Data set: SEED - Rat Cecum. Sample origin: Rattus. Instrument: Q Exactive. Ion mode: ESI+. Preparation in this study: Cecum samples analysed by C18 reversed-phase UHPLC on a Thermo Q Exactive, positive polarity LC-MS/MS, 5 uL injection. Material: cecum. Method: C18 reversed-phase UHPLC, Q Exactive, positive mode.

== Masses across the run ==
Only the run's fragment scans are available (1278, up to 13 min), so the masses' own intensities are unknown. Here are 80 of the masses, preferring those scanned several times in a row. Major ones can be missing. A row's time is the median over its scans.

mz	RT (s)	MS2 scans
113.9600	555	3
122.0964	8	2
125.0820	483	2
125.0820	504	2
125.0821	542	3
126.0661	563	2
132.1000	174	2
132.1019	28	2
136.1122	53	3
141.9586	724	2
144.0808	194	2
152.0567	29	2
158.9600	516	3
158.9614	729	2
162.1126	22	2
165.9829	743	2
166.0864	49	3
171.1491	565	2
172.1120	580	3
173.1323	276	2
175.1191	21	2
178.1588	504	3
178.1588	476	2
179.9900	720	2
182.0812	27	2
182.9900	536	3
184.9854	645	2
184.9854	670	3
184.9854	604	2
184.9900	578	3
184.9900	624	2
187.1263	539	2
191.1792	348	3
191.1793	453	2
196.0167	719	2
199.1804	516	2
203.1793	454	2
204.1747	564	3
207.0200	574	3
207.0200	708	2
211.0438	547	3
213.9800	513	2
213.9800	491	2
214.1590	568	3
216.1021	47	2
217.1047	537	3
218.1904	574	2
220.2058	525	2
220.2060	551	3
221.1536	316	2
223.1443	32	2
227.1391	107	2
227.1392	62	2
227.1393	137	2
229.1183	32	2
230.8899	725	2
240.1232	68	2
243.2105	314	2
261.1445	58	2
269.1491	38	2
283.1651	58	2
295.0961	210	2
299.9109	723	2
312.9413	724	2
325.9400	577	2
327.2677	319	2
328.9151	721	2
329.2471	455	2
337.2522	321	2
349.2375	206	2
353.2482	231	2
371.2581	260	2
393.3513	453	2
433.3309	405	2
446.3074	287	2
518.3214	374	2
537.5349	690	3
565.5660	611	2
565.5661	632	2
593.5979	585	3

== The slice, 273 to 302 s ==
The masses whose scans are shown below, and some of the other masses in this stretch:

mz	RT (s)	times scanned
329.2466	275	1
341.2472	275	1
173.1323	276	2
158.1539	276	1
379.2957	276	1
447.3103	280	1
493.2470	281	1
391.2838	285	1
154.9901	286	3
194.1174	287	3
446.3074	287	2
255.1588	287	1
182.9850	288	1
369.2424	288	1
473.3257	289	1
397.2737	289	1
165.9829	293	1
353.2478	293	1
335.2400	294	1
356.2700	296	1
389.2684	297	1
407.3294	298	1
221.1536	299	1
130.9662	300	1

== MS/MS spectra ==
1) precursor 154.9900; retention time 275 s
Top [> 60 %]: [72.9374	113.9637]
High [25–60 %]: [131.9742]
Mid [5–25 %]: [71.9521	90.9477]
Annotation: Reads as inorganic or metal-containing ion.

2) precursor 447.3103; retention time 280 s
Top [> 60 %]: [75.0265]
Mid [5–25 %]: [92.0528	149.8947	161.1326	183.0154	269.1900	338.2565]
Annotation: Ion formula probably C27H43O5+. This scan alone may not settle the call. Some main peaks are unassigned, so the spectrum may be mixed.

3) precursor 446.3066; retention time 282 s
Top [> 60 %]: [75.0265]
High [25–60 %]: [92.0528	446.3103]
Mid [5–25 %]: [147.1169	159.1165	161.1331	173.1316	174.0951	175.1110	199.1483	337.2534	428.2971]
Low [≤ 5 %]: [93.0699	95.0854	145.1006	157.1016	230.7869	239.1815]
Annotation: Ion formula probably C27H44NO2S+.
Structure candidates, most likely first: CSCCNC(=O)CCC(C)C1CCC2C3C(O)C(O)C4CC(O)CCC4(C)C3CCC12C as [M+H-2H2O]+: 0.17; CSCCNC(=O)CCC(C)C1CCC2C3C(O)CC4CC(=O)CCC4(C)C3CCC12C as [M+H-H2O]+ (in silico): 0.06; not listed: 0.77
Assigned peaks: 75.0265 C3H7S+; 92.0528 C3H10NS+; 93.0699 C7H9+; 95.0854 C7H11+; 145.1006 C11H13+; 147.1169 C11H15+; 157.1016 C12H13+; 159.1165 C12H15+; 161.1331 C12H17+; 173.1316 C13H17+; 174.0951 C8H16NOS+; 175.1110 C12H15O+; 199.1483 C15H19+; 337.2534 C24H33O+; 428.2971 C27H42NOS+ loss of H2O; 446.3103 C27H44NO2S+ (precursor)

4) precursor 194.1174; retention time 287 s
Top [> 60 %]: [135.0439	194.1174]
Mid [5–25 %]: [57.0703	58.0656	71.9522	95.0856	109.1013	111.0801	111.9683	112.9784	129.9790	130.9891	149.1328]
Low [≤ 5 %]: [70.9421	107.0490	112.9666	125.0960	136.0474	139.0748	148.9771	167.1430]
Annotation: C11H16NO2+; most likely C11H16NO2 as [M]+. No structure assigned.
Structure candidates for C11H16NO2 [M]+, most likely first: (4-carboxyphenyl)methyl-trimethylazanium, C[N+](C)(C)Cc1ccc(C(=O)O)cc1: 0.48; (3-carboxyphenyl)methyl-trimethylazanium, C[N+](C)(C)Cc1cccc(C(=O)O)c1: 0.03; not listed: 0.49
Assigned peaks: 57.0703 C4H9+; 58.0656 C3H8N+; 95.0856 C7H11+ loss of C4H5NO2; 107.0490 C7H7O+ loss of C4H9NO; 109.1013 C8H13+ loss of C3H3NO2; 111.0801 C7H11O+ loss of C4H5NO; 125.0960 C8H13O+ loss of C3H3NO; 135.0439 C8H7O2+ loss of C3H9N; 139.0748 C8H11O2+ loss of C3H5N; 194.1174 C11H16NO2+ (precursor)

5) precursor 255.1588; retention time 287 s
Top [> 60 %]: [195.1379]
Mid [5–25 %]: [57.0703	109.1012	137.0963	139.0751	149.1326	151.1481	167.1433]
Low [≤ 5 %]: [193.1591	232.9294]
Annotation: C14H23O4+; most likely C14H22O4 as [M+H]+. No structure assigned.
Assigned peaks: 57.0703 C4H9+; 109.1012 C8H13+; 137.0963 C9H13O+; 139.0751 C8H11O2+; 149.1326 C11H17+; 151.1481 C11H19+; 167.1433 C11H19O+ loss of C3H4O3; 193.1591 C13H21O+ loss of CH2O3; 195.1379 C12H19O2+ loss of C2H4O2

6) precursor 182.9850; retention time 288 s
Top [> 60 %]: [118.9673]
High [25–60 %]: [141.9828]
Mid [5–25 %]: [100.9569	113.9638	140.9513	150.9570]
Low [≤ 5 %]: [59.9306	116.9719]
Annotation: Reads as inorganic or metal-containing ion.

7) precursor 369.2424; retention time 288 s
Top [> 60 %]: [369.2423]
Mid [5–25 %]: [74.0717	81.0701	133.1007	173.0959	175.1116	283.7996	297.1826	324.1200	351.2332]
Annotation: Composition C24H33O3+; not identified further. Class: Steroids and steroid derivatives.
Assigned peaks: 81.0701 C6H9+; 133.1007 C10H13+; 173.0959 C12H13O+; 175.1116 C12H15O+; 351.2332 C24H31O2+ loss of H2O; 369.2423 C24H33O3+ (precursor)

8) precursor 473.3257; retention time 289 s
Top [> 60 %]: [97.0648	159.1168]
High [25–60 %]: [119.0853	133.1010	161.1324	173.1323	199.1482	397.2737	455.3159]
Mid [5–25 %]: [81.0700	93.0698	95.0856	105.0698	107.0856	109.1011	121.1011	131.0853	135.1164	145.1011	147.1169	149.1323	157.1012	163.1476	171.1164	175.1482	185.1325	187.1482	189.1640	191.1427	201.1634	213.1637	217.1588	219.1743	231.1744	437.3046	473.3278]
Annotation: Level 3: related to the [M+H-H2O]+ ion of Asiatic Acid, CC1CCC2(C(=O)O)CCC3(C)C(=CCC4C5(C)CC(O)C(O)C(C)(CO)C5CCC43C)C2C1C, with +O -CH2 (+1.9793 Da). (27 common, 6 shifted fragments) Ion formula C29H45O5+. The formula is firmer than the structure.
Assigned peaks: 81.0700 C6H9+; 93.0698 C7H9+; 95.0856 C7H11+; 97.0648 C6H9O+; 105.0698 C8H9+; 107.0856 C8H11+; 109.1011 C8H13+; 119.0853 C9H11+; 121.1011 C9H13+; 131.0853 C10H11+; 133.1010 C10H13+; 135.1164 C10H15+; 145.1011 C11H13+; 147.1169 C11H15+; 149.1323 C11H17+; 157.1012 C12H13+; 159.1168 C12H15+; 161.1324 C12H17+; 163.1476 C12H19+; 171.1164 C13H15+; 173.1323 C13H17+; 175.1482 C13H19+; 187.1482 C14H19+; 189.1640 C14H21+; 191.1427 C13H19O+; 199.1482 C15H19+; 201.1634 C15H21+; 213.1637 C16H21+; 217.1588 C15H21O+; 219.1743 C15H23O+; 437.3046 C29H41O3+ loss of 2 H2O; 455.3159 C29H43O4+ loss of H2O; 473.3278 C29H45O5+ (precursor)

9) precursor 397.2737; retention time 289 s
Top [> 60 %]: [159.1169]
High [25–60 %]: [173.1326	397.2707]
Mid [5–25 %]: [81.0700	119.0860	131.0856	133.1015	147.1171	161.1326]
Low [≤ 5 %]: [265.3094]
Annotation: Ion formula probably C26H37O3+.
Assigned peaks: 81.0700 C6H9+; 119.0860 C9H11+; 131.0856 C10H11+; 133.1015 C10H13+; 147.1171 C11H15+; 159.1169 C12H15+; 161.1326 C12H17+; 173.1326 C13H17+; 397.2707 C26H37O3+ (precursor)

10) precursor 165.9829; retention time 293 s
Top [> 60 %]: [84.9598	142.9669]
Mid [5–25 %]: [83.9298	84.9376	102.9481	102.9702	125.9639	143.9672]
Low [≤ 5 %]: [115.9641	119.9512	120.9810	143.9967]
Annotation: Reads as inorganic or metal-containing ion.

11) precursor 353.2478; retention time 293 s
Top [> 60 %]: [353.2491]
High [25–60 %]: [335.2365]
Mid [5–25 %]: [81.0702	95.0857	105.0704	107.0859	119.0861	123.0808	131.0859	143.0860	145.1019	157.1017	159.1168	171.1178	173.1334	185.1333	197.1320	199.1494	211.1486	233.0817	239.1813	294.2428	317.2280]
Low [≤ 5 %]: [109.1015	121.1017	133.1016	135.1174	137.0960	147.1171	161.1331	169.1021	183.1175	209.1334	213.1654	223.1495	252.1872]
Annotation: Composition C24H33O2+; not identified further. Class: Steroids and steroid derivatives. Possibly formed in the source.
Assigned peaks: 81.0702 C6H9+; 95.0857 C7H11+; 105.0704 C8H9+; 107.0859 C8H11+; 109.1015 C8H13+; 119.0861 C9H11+; 121.1017 C9H13+; 123.0808 C8H11O+; 131.0859 C10H11+; 133.1016 C10H13+; 135.1174 C10H15+; 137.0960 C9H13O+; 143.0860 C11H11+; 145.1019 C11H13+; 147.1171 C11H15+; 157.1017 C12H13+; 159.1168 C12H15+; 161.1331 C12H17+; 169.1021 C13H13+; 171.1178 C13H15+; 173.1334 C13H17+; 183.1175 C14H15+; 185.1333 C14H17+; 197.1320 C15H17+; 209.1334 C16H17+; 211.1486 C16H19+; 335.2365 C24H31O+ loss of H2O; 353.2491 C24H33O2+ (precursor)

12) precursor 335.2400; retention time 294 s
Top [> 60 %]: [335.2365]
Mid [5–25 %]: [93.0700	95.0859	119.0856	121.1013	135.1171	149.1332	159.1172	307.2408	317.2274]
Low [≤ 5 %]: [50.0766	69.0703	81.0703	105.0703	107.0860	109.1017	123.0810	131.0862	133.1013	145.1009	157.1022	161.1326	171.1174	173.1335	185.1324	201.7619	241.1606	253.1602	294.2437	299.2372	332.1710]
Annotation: Fragments with one fitting formula: 161.1326 C12H17+, 159.1172 C12H15+, 149.1332 C11H17+, 145.1009 C11H13+, 135.1171 C10H15+, 133.1013 C10H13+, 131.0862 C10H11+, 123.0810 C8H11O+, 121.1013 C9H13+, 119.0856 C9H11+, 109.1017 C8H13+, 107.0860 C8H11+, 105.0703 C8H9+, 95.0859 C7H11+, 93.0700 C7H9+, 81.0703 C6H9+, 69.0703 C5H9+.

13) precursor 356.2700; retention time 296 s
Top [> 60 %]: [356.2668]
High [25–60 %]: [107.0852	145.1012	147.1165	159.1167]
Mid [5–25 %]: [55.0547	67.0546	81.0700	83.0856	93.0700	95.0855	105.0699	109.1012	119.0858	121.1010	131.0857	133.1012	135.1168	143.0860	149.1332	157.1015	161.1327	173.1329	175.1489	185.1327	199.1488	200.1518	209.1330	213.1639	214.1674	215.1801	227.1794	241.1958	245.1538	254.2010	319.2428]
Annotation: Fragments with one fitting formula: 173.1329 C13H17+, 161.1327 C12H17+, 159.1167 C12H15+, 157.1015 C12H13+, 149.1332 C11H17+, 147.1165 C11H15+, 145.1012 C11H13+, 143.0860 C11H11+, 135.1168 C10H15+, 133.1012 C10H13+, 131.0857 C10H11+, 121.1010 C9H13+, 119.0858 C9H11+, 109.1012 C8H13+, 107.0852 C8H11+, 105.0699 C8H9+, 95.0855 C7H11+, 93.0700 C7H9+, 83.0856 C6H11+, 81.0700 C6H9+, 67.0546 C5H7+, 55.0547 C4H7+. Tentative formulas, best first: C22H34N3O+ 0.35.

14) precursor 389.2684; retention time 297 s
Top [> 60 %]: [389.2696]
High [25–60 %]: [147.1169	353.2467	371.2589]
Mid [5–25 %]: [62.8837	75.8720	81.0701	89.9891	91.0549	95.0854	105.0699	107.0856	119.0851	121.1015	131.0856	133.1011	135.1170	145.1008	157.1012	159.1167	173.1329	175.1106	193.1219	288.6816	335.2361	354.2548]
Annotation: Composition C24H37O4+; not identified further. Class: Steroids and steroid derivatives.
Assigned peaks: 81.0701 C6H9+; 91.0549 C7H7+; 95.0854 C7H11+; 105.0699 C8H9+; 107.0856 C8H11+; 119.0851 C9H11+; 121.1015 C9H13+; 131.0856 C10H11+; 133.1011 C10H13+; 135.1170 C10H15+; 145.1008 C11H13+; 147.1169 C11H15+; 157.1012 C12H13+; 159.1167 C12H15+; 173.1329 C13H17+; 193.1219 C12H17O2+; 335.2361 C24H31O+ loss of 3 H2O; 353.2467 C24H33O2+ loss of 2 H2O; 354.2548 C24H34O2+•; 371.2589 C24H35O3+ loss of H2O; 389.2696 C24H37O4+ (precursor)

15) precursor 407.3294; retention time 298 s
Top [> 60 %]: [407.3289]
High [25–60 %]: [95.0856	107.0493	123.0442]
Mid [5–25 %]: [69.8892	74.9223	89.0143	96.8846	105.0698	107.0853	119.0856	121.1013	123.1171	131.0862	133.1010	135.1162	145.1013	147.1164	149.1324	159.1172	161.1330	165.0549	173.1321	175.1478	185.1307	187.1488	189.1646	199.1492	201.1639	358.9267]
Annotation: Composition C29H43O+; not identified further.
Assigned peaks: 95.0856 C7H11+; 105.0698 C8H9+; 107.0493 C7H7O+; 107.0853 C8H11+; 119.0856 C9H11+; 121.1013 C9H13+; 123.1171 C9H15+; 131.0862 C10H11+; 133.1010 C10H13+; 135.1162 C10H15+; 145.1013 C11H13+; 147.1164 C11H15+; 149.1324 C11H17+; 159.1172 C12H15+; 161.1330 C12H17+; 173.1321 C13H17+; 175.1478 C13H19+; 187.1488 C14H19+; 189.1646 C14H21+; 201.1639 C15H21+; 407.3289 C29H43O+ (precursor)

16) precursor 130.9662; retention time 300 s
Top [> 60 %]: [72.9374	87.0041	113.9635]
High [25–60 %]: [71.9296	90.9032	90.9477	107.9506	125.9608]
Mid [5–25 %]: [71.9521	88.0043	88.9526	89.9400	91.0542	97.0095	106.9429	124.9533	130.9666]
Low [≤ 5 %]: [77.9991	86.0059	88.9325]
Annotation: Reads as inorganic or metal-containing ion.

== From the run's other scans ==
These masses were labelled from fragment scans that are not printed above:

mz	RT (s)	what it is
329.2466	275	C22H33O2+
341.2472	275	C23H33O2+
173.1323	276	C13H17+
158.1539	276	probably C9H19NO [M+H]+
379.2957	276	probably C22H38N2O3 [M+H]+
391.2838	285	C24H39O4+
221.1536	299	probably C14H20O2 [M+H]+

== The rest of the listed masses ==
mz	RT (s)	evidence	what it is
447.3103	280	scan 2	tentatively C27H43O5+ (the spectrum may be mixed)
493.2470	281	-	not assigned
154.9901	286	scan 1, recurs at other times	probably an inorganic or metal-containing ion (perhaps background, or a peak's tail)
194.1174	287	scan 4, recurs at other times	probably C11H16NO2 [M]+ (perhaps background, or a peak's tail)
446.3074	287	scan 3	tentatively C27H44NO2S+
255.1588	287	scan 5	probably C14H22O4 [M+H]+
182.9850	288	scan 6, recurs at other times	probably an inorganic or metal-containing ion (perhaps background, or a peak's tail)
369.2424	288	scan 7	C24H33O3+
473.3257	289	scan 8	C29H45O5+
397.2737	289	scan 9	tentatively C26H37O3+
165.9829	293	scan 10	probably an inorganic or metal-containing ion
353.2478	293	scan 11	C24H33O2+
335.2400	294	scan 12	not assigned
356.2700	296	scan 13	not assigned
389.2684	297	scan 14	C24H37O4+
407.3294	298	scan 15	C29H43O+
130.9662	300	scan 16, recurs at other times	probably an inorganic or metal-containing ion (perhaps background, or a peak's tail)